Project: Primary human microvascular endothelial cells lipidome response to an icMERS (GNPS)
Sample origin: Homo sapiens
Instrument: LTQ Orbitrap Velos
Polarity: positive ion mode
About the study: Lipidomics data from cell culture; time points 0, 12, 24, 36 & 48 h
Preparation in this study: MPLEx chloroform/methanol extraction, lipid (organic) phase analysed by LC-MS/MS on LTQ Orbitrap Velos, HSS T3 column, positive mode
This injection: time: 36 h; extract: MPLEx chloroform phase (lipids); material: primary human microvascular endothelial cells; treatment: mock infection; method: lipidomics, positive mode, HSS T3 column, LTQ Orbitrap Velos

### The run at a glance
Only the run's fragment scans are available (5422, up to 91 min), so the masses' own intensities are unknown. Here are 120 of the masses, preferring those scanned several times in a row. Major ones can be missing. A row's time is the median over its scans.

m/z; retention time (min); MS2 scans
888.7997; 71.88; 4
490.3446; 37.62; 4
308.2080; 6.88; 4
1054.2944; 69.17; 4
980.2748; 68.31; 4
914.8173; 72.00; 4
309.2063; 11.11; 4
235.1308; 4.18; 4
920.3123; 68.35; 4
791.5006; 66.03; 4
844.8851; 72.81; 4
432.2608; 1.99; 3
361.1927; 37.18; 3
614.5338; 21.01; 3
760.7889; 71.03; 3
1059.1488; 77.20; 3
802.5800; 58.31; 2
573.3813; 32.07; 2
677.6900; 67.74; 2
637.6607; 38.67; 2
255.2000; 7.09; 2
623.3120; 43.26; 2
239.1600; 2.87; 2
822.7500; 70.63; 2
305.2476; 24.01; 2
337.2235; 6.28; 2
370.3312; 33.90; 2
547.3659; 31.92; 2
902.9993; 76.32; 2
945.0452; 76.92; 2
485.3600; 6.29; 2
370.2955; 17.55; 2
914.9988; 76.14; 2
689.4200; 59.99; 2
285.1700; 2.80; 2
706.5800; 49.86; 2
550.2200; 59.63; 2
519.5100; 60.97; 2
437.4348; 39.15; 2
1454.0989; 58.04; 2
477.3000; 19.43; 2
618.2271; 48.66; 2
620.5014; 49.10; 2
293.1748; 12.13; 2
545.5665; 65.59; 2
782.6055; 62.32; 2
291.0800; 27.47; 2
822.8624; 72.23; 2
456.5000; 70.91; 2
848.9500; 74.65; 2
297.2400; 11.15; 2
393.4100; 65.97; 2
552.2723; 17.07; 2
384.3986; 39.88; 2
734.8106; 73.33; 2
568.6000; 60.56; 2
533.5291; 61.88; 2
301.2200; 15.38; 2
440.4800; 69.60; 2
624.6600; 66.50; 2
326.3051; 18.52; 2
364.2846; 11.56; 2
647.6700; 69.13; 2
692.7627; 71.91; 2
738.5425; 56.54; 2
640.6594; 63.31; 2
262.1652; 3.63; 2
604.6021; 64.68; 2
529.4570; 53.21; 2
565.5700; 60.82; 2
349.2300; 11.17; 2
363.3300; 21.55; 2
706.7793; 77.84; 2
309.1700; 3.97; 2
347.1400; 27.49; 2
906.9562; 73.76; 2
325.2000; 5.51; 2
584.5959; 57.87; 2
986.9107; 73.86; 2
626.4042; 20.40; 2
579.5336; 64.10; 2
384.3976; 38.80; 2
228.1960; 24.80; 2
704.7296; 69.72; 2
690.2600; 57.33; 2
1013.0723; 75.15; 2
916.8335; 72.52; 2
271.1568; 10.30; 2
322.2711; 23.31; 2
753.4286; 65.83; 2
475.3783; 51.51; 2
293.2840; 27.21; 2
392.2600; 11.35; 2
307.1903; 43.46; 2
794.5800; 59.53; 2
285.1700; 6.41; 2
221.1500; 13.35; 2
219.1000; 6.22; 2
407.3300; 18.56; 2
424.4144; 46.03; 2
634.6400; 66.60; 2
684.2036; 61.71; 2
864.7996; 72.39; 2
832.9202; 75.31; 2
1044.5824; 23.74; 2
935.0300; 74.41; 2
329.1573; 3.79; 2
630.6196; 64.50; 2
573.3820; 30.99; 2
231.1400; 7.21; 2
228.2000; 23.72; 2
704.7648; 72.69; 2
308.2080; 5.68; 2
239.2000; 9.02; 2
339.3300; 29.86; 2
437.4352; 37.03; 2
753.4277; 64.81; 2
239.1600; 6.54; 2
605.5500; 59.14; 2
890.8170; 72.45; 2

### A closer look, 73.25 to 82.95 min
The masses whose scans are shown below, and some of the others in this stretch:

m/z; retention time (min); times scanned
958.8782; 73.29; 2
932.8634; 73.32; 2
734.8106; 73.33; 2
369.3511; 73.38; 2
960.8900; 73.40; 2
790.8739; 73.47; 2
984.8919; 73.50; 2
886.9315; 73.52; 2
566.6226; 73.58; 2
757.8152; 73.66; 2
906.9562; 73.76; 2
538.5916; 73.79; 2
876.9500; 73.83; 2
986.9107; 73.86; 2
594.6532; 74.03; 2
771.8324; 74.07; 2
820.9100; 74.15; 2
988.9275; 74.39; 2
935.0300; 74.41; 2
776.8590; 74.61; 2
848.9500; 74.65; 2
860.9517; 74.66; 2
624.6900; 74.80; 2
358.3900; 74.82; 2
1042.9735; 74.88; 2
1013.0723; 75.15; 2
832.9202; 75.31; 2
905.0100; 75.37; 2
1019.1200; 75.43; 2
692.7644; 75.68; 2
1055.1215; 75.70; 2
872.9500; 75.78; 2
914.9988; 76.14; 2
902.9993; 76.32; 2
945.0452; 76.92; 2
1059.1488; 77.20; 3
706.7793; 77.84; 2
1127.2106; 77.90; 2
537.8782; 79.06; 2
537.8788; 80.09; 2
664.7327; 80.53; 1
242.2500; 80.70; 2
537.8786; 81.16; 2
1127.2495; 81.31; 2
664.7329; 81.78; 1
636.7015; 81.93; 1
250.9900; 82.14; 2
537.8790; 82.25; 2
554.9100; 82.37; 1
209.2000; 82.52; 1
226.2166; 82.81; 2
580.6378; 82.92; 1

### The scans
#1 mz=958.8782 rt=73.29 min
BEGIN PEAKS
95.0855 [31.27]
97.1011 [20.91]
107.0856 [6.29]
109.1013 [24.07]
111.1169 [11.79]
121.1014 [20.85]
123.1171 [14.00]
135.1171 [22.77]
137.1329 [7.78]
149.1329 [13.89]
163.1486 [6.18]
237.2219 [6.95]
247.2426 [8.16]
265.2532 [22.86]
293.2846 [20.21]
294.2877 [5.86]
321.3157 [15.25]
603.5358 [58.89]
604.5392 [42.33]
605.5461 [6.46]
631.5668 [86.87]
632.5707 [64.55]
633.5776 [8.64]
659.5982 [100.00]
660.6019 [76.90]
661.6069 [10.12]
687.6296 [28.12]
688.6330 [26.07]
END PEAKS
Lipid: TG 58:3 (C61H112O6, [M+NH4]+). Sum composition; the individual chains are not resolved.
Assigned peaks: m/z 95.0855 C7H11+ | m/z 97.1011 C7H13+ | m/z 107.0856 C8H11+ | m/z 109.1013 C8H13+ | m/z 111.1169 C8H15+ | m/z 121.1014 C9H13+ | m/z 123.1171 C9H15+ | m/z 135.1171 C10H15+ | m/z 137.1329 C10H17+ | m/z 149.1329 C11H17+ | m/z 163.1486 C12H19+ | m/z 237.2219 C16H29O+ | m/z 247.2426 C18H31+ | m/z 265.2532 C18H33O+ | m/z 293.2846 C20H37O+ | m/z 321.3157 C22H41O+ | m/z 603.5358 C39H71O4+ | m/z 631.5668 C41H75O4+ | m/z 632.5707 C41H76O4+• | m/z 659.5982 C43H79O4+ | m/z 660.6019 C43H80O4+• | m/z 687.6296 C45H83O4+ | m/z 688.6330 C45H84O4+•

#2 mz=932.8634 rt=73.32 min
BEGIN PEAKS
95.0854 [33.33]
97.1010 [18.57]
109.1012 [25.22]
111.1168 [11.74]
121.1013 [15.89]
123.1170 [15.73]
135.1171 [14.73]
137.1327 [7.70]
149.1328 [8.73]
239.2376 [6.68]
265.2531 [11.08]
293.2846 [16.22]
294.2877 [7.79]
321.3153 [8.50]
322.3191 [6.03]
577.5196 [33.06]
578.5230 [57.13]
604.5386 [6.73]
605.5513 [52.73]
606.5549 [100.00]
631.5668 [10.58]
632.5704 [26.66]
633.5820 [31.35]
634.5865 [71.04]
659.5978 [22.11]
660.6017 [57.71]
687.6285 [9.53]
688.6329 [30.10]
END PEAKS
[M+NH4]+ of TG 56:2, C59H110O6 (rule-based lipid annotation). Sum composition; the individual chains are not resolved.
Assigned peaks: m/z 95.0854 C7H11+ | m/z 97.1010 C7H13+ | m/z 109.1012 C8H13+ | m/z 111.1168 C8H15+ | m/z 121.1013 C9H13+ | m/z 123.1170 C9H15+ | m/z 135.1171 C10H15+ | m/z 137.1327 C10H17+ | m/z 149.1328 C11H17+ | m/z 239.2376 C16H31O+ | m/z 265.2531 C18H33O+ | m/z 293.2846 C20H37O+ | m/z 321.3153 C22H41O+ | m/z 577.5196 C37H69O4+ | m/z 605.5513 C39H73O4+ | m/z 631.5668 C41H75O4+ | m/z 633.5820 C41H77O4+ | m/z 659.5978 C43H79O4+ | m/z 660.6017 C43H80O4+• | m/z 687.6285 C45H83O4+ | m/z 688.6329 C45H84O4+•

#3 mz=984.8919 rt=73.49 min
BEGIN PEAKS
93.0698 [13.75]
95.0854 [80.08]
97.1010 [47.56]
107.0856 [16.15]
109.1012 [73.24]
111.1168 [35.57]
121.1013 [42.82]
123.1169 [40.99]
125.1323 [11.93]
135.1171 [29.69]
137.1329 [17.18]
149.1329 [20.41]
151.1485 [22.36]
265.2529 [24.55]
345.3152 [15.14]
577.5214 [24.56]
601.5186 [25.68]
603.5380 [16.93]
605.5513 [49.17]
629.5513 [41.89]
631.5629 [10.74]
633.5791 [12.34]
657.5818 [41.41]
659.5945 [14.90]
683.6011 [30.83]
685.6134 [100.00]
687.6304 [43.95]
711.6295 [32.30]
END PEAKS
triacylglycerol; TG 60:4; C63H114O6; [M+NH4]+. Only the total of carbons and double bonds is known.
Assigned peaks: m/z 93.0698 C7H9+ | m/z 95.0854 C7H11+ | m/z 97.1010 C7H13+ | m/z 107.0856 C8H11+ | m/z 109.1012 C8H13+ | m/z 111.1168 C8H15+ | m/z 121.1013 C9H13+ | m/z 123.1169 C9H15+ | m/z 125.1323 C9H17+ | m/z 135.1171 C10H15+ | m/z 137.1329 C10H17+ | m/z 149.1329 C11H17+ | m/z 151.1485 C11H19+ | m/z 265.2529 C18H33O+ | m/z 345.3152 C24H41O+ | m/z 577.5214 C37H69O4+ | m/z 601.5186 C39H69O4+ | m/z 603.5380 C39H71O4+ | m/z 605.5513 C39H73O4+ | m/z 629.5513 C41H73O4+ | m/z 631.5629 C41H75O4+ | m/z 633.5791 C41H77O4+ | m/z 657.5818 C43H77O4+ | m/z 659.5945 C43H79O4+ | m/z 683.6011 C45H79O4+ | m/z 685.6134 C45H81O4+ | m/z 687.6304 C45H83O4+ | m/z 711.6295 C47H83O4+

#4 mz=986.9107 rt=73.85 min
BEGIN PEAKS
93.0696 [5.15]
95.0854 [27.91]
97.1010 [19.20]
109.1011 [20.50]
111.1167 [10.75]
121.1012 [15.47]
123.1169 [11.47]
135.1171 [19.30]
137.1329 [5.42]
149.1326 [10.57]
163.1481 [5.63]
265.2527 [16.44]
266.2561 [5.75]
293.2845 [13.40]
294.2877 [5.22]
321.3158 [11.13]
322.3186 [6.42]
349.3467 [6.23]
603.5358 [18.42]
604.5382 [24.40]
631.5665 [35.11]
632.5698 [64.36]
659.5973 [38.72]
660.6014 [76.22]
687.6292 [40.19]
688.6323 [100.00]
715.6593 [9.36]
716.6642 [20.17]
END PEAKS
triacylglycerol; TG 60:3; C63H116O6; [M+NH4]+.
Assigned peaks: m/z 93.0696 C7H9+ | m/z 95.0854 C7H11+ | m/z 97.1010 C7H13+ | m/z 109.1011 C8H13+ | m/z 111.1167 C8H15+ | m/z 121.1012 C9H13+ | m/z 123.1169 C9H15+ | m/z 135.1171 C10H15+ | m/z 137.1329 C10H17+ | m/z 149.1326 C11H17+ | m/z 163.1481 C12H19+ | m/z 265.2527 C18H33O+ | m/z 293.2845 C20H37O+ | m/z 321.3158 C22H41O+ | m/z 349.3467 C24H45O+ | m/z 603.5358 C39H71O4+ | m/z 631.5665 C41H75O4+ | m/z 659.5973 C43H79O4+ | m/z 687.6292 C45H83O4+ | m/z 715.6593 C47H87O4+ | m/z 716.6642 C47H88O4+•

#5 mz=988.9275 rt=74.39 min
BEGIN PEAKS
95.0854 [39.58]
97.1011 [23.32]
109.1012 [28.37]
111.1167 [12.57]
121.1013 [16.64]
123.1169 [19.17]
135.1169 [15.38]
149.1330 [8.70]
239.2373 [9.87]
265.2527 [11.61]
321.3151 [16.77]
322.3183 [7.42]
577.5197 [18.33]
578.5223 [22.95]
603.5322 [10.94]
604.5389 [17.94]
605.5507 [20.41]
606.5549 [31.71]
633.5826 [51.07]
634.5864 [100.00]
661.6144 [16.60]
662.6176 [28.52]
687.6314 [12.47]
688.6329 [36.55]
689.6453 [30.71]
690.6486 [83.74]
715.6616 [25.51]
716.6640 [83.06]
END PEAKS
Level 3: TG 60:2 | C63H118O6 | [M+NH4]+. Sum composition; the individual chains are not resolved.
Assigned peaks: m/z 95.0854 C7H11+ | m/z 97.1011 C7H13+ | m/z 109.1012 C8H13+ | m/z 111.1167 C8H15+ | m/z 121.1013 C9H13+ | m/z 123.1169 C9H15+ | m/z 135.1169 C10H15+ | m/z 149.1330 C11H17+ | m/z 239.2373 C16H31O+ | m/z 265.2527 C18H33O+ | m/z 321.3151 C22H41O+ | m/z 577.5197 C37H69O4+ | m/z 603.5322 C39H71O4+ | m/z 605.5507 C39H73O4+ | m/z 633.5826 C41H77O4+ | m/z 661.6144 C43H81O4+ | m/z 687.6314 C45H83O4+ | m/z 688.6329 C45H84O4+• | m/z 689.6453 C45H85O4+ | m/z 715.6616 C47H87O4+

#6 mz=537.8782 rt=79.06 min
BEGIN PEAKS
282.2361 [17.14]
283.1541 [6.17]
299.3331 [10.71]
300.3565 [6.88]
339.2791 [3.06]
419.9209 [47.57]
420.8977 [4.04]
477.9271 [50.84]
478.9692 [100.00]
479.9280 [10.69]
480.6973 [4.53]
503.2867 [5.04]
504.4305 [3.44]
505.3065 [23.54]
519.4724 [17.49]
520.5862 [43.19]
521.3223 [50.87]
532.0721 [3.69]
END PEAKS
Reads as inorganic or metal-containing ion. A better scan would help confirm this.

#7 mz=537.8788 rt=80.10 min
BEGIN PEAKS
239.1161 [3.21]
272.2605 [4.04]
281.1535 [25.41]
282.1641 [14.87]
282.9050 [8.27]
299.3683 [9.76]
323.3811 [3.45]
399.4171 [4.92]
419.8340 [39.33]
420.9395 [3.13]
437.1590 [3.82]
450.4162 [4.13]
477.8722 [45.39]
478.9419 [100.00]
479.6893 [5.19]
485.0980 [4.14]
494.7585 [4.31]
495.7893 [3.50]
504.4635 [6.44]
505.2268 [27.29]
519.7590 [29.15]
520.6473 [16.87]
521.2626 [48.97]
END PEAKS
Reads as inorganic or metal-containing ion. A better scan would help confirm this.

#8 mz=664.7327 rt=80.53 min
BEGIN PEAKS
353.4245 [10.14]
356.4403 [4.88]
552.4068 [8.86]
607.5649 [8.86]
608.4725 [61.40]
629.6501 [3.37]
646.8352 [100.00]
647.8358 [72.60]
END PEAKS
Reads as inorganic or metal-containing ion.

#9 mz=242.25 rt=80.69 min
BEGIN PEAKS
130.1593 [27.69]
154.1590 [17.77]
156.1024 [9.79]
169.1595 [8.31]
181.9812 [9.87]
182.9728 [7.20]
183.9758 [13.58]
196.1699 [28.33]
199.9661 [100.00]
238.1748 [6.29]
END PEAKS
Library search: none. No confident formula. Low-mass fragments fit 169.1595 C11H21O+, 130.1593 C8H20N+.

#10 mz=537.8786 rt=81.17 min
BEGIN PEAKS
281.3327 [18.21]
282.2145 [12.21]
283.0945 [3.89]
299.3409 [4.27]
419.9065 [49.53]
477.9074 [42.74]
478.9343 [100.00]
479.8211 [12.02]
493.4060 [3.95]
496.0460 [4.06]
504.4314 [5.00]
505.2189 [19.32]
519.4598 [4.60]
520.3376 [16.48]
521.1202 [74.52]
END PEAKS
Reads as inorganic or metal-containing ion. A better scan would help confirm this.

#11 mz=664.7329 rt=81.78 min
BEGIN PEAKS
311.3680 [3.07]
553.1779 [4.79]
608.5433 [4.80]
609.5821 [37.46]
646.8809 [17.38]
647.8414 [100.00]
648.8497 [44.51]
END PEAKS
Reads as inorganic or metal-containing ion.

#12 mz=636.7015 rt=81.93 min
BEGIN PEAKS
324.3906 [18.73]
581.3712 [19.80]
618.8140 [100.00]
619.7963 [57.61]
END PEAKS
Reads as inorganic or metal-containing ion.

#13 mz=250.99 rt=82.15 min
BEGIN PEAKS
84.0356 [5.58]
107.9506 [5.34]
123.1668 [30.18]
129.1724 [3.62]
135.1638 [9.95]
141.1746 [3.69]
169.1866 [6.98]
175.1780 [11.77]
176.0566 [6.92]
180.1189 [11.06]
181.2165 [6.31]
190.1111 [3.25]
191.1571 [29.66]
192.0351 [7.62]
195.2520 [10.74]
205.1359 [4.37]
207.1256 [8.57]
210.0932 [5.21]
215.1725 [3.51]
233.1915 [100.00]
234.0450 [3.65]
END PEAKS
Reads as inorganic or metal-containing ion. A better scan would help confirm this.

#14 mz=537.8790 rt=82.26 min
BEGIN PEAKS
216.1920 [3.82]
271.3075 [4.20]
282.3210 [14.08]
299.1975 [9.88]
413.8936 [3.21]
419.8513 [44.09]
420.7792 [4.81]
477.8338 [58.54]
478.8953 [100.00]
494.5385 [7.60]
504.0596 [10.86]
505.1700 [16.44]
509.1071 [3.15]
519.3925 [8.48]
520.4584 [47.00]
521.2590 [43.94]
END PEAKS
Reads as inorganic or metal-containing ion. A better scan would help confirm this.

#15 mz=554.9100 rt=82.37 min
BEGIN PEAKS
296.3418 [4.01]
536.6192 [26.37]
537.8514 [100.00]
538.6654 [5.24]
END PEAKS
Reads as inorganic or metal-containing ion.

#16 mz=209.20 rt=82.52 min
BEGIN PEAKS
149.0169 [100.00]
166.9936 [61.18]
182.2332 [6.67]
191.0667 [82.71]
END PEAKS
Reads as siloxane background ion. A better scan would help confirm this.

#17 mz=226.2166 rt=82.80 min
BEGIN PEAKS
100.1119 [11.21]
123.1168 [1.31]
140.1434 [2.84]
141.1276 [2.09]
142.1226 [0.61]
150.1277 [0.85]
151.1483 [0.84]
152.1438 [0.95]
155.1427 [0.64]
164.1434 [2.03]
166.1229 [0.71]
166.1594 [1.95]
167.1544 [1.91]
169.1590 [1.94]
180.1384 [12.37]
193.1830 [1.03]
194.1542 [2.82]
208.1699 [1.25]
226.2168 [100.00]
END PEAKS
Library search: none. No confident formula. Low-mass fragments fit 167.1544 C10H19N2+, 166.1594 C11H20N+, 152.1438 C10H18N+, 151.1483 C11H19+, 141.1276 C9H17O+, 140.1434 C9H18N+, 123.1168 C9H15+, 100.1119 C6H14N+.

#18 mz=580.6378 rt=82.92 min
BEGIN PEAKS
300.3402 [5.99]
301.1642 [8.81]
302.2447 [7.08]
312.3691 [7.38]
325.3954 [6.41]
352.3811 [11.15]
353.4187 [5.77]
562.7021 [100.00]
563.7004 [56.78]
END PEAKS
Reads as inorganic or metal-containing ion.

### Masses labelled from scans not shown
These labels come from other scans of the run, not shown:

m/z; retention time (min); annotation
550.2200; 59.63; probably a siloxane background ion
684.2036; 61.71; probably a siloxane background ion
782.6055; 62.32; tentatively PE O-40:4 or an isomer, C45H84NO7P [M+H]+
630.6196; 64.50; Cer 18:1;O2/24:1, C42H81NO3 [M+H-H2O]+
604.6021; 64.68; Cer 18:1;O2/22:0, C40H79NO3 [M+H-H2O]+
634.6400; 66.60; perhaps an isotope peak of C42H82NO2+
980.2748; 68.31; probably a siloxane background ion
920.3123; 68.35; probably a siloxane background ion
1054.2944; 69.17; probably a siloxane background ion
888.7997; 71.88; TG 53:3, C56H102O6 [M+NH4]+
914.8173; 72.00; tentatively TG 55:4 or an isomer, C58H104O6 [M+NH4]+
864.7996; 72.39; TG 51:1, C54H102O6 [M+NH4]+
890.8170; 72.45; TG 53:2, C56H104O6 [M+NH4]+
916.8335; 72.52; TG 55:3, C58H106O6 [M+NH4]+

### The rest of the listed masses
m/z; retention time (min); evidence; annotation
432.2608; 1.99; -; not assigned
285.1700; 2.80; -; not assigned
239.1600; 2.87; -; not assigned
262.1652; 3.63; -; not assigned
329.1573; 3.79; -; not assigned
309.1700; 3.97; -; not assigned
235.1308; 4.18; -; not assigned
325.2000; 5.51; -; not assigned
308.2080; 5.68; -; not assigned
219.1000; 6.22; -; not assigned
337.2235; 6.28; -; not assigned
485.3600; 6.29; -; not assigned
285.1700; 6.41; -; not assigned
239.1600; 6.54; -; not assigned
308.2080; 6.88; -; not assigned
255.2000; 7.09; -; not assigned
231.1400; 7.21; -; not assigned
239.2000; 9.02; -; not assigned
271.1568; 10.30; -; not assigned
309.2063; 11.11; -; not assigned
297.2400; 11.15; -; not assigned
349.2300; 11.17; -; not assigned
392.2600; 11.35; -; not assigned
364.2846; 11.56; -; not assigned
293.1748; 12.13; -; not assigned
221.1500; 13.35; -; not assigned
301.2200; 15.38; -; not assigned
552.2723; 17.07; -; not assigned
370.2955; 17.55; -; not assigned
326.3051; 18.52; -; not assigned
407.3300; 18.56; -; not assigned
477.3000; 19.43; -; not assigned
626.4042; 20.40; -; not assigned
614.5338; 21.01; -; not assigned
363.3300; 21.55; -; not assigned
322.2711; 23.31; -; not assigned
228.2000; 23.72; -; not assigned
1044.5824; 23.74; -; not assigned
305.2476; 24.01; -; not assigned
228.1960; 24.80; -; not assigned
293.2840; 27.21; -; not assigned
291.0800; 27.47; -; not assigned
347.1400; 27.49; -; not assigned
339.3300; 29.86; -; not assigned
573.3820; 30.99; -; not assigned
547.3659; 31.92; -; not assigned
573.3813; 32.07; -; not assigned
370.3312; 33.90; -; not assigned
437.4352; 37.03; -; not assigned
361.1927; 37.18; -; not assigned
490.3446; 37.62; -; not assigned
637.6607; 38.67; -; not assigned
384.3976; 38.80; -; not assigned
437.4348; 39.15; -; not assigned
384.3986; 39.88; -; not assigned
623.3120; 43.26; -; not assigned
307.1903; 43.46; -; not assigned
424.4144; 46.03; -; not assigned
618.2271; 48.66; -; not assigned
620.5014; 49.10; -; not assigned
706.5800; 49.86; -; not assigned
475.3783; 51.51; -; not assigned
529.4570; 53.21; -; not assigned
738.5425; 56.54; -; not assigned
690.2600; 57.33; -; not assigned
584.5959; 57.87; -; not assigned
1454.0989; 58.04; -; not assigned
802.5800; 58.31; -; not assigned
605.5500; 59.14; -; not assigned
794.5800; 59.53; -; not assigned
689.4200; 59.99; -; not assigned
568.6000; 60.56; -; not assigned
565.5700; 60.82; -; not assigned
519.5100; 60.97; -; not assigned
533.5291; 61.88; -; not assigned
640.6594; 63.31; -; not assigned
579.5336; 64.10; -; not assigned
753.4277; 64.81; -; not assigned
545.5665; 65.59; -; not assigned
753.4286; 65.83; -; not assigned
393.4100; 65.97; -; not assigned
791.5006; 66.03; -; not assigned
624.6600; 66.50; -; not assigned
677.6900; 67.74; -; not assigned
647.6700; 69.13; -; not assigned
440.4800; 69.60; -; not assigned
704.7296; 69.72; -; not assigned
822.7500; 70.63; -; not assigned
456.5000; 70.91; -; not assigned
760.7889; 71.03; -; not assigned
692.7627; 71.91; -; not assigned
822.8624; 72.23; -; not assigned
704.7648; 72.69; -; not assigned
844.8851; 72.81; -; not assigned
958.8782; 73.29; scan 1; TG 58:3, C61H112O6 [M+NH4]+
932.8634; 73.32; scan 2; TG 56:2, C59H110O6 [M+NH4]+
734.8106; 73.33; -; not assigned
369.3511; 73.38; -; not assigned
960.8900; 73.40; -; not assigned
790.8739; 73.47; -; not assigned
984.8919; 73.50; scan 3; TG 60:4, C63H114O6 [M+NH4]+
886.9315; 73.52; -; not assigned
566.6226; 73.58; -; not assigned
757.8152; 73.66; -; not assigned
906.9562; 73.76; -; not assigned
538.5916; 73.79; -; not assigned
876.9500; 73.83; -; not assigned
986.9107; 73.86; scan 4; TG 60:3, C63H116O6 [M+NH4]+
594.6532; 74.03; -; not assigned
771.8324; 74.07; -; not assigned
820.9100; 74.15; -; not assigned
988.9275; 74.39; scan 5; TG 60:2, C63H118O6 [M+NH4]+
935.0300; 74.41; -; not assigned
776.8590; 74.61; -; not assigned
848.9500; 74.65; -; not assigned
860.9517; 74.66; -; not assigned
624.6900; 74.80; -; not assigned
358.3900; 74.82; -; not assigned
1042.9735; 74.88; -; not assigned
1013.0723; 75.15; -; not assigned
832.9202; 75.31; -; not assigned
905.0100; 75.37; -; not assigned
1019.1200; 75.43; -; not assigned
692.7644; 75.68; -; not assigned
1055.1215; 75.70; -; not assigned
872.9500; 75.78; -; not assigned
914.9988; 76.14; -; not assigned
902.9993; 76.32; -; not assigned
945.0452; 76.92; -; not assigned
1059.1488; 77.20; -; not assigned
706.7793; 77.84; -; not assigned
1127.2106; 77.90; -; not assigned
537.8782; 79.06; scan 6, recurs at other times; probably an inorganic or metal-containing ion (perhaps background, or a peak's tail)
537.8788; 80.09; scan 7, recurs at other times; probably an inorganic or metal-containing ion (perhaps background, or a peak's tail)
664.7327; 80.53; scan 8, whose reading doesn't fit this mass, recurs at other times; not assigned (perhaps background, or a peak's tail)
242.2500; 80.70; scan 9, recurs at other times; not assigned (perhaps background, or a peak's tail)
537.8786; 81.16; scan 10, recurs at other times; probably an inorganic or metal-containing ion (perhaps background, or a peak's tail)
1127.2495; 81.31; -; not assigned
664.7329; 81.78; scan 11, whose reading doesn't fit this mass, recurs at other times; not assigned (perhaps background, or a peak's tail)
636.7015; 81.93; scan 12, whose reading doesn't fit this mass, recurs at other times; not assigned (perhaps background, or a peak's tail)
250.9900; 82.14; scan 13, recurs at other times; probably an inorganic or metal-containing ion (perhaps background, or a peak's tail)
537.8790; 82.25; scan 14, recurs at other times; probably an inorganic or metal-containing ion (perhaps background, or a peak's tail)
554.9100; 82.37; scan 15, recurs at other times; probably an inorganic or metal-containing ion (perhaps background, or a peak's tail)
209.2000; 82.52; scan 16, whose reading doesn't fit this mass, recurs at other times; not assigned (perhaps background, or a peak's tail)
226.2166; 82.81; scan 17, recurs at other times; not assigned (perhaps background, or a peak's tail)
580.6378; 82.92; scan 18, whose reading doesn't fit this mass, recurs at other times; not assigned (perhaps background, or a peak's tail)